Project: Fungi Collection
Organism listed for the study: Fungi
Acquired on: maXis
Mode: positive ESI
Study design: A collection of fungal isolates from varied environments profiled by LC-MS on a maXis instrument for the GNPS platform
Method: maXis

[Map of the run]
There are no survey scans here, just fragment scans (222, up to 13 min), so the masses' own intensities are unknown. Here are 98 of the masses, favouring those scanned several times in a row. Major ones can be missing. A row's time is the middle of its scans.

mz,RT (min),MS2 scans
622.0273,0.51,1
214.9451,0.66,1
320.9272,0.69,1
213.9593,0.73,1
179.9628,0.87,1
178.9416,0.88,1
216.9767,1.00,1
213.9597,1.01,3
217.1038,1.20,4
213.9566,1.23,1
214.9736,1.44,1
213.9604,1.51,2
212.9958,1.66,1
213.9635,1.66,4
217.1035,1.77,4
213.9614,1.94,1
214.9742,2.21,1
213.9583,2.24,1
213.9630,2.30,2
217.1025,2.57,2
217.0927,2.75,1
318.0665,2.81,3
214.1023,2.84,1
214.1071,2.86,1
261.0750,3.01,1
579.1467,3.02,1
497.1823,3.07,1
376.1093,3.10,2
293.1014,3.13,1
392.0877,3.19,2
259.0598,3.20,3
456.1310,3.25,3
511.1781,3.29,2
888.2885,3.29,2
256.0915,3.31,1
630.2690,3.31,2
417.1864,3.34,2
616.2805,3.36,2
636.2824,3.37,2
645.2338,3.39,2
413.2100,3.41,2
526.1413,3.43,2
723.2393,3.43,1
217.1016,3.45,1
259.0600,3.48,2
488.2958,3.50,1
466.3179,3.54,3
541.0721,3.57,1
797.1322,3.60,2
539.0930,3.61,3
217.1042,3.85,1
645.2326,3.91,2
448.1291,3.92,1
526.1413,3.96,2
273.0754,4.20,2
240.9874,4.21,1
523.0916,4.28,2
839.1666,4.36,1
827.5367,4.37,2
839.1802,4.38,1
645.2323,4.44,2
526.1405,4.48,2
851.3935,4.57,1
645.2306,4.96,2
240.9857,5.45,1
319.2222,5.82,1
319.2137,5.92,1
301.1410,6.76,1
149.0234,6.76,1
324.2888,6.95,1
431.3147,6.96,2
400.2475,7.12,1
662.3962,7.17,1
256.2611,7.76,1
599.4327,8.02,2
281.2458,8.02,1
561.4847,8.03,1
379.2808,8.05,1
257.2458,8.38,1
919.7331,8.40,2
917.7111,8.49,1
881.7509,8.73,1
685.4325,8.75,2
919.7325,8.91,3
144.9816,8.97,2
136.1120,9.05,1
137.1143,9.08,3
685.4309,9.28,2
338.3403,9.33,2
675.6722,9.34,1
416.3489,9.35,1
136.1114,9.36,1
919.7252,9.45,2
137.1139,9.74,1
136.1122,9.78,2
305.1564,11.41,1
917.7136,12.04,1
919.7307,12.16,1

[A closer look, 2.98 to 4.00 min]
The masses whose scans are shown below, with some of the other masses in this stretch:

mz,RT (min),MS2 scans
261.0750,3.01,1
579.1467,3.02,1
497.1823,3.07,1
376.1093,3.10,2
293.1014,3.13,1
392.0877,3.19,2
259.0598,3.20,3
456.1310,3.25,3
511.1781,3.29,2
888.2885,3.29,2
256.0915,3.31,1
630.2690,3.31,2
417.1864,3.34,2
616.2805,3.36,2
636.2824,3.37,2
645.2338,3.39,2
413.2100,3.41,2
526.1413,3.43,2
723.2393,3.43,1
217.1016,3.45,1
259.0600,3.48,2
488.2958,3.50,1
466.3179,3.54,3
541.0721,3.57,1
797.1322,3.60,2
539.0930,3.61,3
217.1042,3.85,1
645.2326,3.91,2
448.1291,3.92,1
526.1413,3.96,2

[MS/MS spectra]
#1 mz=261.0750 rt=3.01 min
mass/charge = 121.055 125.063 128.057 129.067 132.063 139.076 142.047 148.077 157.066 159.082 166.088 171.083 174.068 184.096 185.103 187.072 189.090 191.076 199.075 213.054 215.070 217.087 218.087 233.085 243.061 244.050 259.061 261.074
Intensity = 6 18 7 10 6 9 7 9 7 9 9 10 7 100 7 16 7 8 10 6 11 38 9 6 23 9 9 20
Ion formula probably C14H13O5+. Much of the strong signal is not assigned to this ion.

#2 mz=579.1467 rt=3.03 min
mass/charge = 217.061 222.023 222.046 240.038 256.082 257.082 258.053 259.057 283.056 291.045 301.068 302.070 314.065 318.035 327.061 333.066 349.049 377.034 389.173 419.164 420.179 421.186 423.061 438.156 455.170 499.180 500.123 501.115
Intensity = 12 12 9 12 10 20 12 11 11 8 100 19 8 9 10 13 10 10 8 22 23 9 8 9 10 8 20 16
Composition C28H28NaO12+; not identified further. A better scan would help confirm this. (p = 0.91).
Annotated peaks:
- 327.061 C19H12NaO4+
- 257.082 C15H13O4+
- 217.061 C14H10NaO+

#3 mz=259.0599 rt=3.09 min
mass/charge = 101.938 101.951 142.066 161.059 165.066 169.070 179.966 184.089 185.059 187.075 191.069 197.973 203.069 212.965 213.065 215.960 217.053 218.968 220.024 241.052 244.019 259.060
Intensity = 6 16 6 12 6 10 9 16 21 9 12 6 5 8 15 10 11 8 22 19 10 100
C14H11O5+; most likely C14H10O5 as [M+H]+. No structure assigned.

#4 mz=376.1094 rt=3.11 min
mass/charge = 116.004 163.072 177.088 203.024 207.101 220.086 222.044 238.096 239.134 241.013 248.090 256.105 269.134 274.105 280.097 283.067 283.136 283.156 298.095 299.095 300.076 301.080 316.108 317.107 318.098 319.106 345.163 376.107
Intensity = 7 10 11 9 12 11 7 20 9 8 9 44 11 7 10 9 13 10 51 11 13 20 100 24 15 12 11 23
Formula candidates: C18H16F2N3O4+ 0.10. Neutral losses: C2H5NO2 to 301.080.

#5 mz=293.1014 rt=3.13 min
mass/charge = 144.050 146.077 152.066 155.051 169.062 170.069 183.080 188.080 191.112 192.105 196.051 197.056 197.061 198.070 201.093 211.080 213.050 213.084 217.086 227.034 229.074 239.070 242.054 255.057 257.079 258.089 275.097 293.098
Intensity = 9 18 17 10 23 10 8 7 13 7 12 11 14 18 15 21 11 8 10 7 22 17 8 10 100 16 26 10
[M+H]+ of C15H16O6; best candidate, uncertain: Altenuene, COc1cc(O)c2c(c1)C1=CC(O)C(O)CC1(C)OC2=O. Much of the strong signal is not assigned to this ion.

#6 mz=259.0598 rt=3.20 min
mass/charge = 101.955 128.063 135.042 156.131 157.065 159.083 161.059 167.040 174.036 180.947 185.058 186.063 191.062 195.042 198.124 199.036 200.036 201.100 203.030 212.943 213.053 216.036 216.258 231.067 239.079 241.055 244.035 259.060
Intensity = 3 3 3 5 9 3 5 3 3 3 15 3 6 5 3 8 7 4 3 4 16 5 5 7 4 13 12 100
C14H11O5+; most likely C14H10O5 as [M+H]+. No structure assigned.

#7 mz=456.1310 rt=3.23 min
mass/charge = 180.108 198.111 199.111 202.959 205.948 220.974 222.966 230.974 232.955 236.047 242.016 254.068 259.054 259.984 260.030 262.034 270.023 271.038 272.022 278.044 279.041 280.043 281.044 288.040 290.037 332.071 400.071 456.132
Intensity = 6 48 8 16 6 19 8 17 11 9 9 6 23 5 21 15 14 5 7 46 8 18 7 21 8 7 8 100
Formula candidates: C20H28NO7P2+ 0.20. Neutral losses: C4H8 to 400.071.

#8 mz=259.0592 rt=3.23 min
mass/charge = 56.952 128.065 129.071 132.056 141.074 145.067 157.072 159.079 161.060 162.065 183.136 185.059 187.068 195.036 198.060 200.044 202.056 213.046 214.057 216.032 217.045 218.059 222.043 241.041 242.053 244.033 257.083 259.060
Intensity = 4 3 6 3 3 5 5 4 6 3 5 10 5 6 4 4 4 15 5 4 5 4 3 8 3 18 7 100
Composition C14H11O5+; not identified further. A better scan would help confirm this.

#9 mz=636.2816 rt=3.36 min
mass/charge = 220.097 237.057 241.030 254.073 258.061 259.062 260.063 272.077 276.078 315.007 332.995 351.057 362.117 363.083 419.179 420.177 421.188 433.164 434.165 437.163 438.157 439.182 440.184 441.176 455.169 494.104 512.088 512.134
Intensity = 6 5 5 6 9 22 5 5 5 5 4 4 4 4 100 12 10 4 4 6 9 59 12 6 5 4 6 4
Formula candidates: C35H42NO10+ 0.09.

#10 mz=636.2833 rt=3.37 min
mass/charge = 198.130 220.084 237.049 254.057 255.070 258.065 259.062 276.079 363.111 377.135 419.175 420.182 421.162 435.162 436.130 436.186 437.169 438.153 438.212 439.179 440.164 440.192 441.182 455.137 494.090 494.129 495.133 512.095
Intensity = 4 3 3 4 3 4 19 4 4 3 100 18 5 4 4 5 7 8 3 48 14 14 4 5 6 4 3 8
Formula candidates: C28H46NO15+ 0.27.

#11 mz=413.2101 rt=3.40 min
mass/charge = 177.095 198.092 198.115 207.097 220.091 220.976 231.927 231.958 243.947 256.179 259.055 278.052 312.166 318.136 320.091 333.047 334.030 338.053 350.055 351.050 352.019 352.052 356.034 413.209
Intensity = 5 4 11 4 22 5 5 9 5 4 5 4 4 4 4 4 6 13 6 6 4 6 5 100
Ion formula probably C15H30N6NaO6+. This ion alone may not settle the call.

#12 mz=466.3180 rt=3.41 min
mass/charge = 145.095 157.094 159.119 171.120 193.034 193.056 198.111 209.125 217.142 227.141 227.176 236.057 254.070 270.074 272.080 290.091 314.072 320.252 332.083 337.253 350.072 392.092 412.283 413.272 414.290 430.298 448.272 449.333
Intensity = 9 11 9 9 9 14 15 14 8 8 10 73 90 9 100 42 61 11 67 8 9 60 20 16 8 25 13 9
Ion formula probably C26H44NO6+. A better scan would help confirm this. Much of the strong signal is not assigned to this ion.

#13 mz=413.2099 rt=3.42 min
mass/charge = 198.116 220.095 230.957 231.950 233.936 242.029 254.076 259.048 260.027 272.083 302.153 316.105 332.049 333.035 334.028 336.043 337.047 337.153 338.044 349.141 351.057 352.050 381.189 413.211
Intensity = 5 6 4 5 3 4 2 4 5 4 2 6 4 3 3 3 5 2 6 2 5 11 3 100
Ion formula probably C15H30N6NaO6+. This ion alone may not settle the call.

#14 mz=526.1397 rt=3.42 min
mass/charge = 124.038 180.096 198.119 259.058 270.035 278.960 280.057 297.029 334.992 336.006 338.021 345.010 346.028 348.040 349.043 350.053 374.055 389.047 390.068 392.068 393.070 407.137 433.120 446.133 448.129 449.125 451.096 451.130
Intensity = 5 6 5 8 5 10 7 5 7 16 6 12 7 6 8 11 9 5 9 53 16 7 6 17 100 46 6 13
Unknown.

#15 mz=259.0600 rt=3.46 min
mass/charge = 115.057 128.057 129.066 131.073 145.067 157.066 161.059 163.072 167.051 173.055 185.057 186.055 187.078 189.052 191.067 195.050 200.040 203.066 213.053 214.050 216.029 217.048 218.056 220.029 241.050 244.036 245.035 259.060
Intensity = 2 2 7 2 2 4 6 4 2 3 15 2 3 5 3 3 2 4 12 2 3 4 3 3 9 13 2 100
Composition C14H11O5+; not identified further.

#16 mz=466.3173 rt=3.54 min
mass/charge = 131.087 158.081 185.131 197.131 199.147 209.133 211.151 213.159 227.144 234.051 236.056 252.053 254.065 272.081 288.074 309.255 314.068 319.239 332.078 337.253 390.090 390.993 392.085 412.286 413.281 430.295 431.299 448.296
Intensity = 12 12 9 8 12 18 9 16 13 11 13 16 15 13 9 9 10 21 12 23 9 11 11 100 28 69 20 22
[M+H]+ of C26H43NO6, probably glycocholic acid, CC(CCC(=O)NCC(=O)O)C1CCC2C3C(O)CC4CC(O)CCC4(C)C3CC(O)C12C. (p = 0.84). Likely class: Steroids and steroid derivatives.
Annotated peaks:
- 430.295 C26H40NO4+ (loss of 2 H2O)
- 412.286 C26H38NO3+ (loss of 3 H2O)
- 337.253 C24H33O+
- 319.239 C24H31+
- 309.255 C23H33+
- 254.065 C11H12NO6+
- 236.056 C11H10NO5+
- 227.144 C16H19O+
- 209.133 C16H17+
- 199.147 C15H19+
- 197.131 C15H17+
- 185.131 C14H17+
- 158.081 C7H12NO3+ (piece *C(C)CCC(=O)NCC(=O)O)
Ranked candidates for C26H43NO6 [M+H]+:
- glycocholic acid, CC(CCC(=O)NCC(=O)O)C1CCC2C3C(O)CC4CC(O)CCC4(C)C3CC(O)C12C 0.84
- something else 0.16

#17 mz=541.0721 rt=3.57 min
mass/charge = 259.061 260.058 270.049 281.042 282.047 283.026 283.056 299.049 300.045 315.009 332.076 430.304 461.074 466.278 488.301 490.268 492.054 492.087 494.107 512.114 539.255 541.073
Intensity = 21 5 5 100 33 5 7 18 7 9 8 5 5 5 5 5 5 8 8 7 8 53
Formula candidates: C22H22O14P+ 0.10.

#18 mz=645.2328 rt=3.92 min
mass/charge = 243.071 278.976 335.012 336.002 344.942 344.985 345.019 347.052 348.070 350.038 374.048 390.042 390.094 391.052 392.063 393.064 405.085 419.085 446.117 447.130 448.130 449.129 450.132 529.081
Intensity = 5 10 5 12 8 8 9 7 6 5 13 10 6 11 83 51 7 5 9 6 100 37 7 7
No confident match or formula.

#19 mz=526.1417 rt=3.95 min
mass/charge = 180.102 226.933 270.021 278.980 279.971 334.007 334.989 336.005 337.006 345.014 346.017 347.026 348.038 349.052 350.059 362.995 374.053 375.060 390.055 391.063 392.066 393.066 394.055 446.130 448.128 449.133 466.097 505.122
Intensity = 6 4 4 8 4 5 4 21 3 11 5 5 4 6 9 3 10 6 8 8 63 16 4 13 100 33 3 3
No confident match or formula.

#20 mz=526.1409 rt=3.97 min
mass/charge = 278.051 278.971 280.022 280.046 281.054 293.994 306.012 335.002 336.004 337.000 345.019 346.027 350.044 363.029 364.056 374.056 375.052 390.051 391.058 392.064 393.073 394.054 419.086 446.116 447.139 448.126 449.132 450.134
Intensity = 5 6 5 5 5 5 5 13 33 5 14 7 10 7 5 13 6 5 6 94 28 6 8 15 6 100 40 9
Not annotated.

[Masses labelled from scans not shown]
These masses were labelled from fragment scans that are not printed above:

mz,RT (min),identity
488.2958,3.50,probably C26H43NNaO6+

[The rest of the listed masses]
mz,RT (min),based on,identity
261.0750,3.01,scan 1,tentatively C14H13O5+ (the spectrum may be mixed)
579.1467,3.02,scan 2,probably C28H28NaO12+
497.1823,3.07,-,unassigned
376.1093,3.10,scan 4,unassigned
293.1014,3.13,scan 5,"tentatively Altenuene, C15H16O6 [M+H]+ (the spectrum may be mixed)"
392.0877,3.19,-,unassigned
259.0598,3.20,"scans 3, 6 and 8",probably C14H10O5 [M+H]+
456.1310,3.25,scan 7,unassigned
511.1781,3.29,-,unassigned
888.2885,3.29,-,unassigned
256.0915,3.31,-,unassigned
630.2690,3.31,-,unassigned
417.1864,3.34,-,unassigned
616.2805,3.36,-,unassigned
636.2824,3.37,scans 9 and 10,unassigned
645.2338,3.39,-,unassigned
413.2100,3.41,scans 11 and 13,tentatively C15H30N6NaO6+
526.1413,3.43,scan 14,unassigned
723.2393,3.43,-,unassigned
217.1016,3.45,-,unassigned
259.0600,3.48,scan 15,probably C14H11O5+
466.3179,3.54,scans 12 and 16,"likely glycocholic acid, C26H43NO6 [M+H]+"
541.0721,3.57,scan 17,unassigned
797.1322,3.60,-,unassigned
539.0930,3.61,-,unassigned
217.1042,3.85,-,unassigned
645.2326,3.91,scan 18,unassigned
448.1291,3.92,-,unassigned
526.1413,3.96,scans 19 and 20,unassigned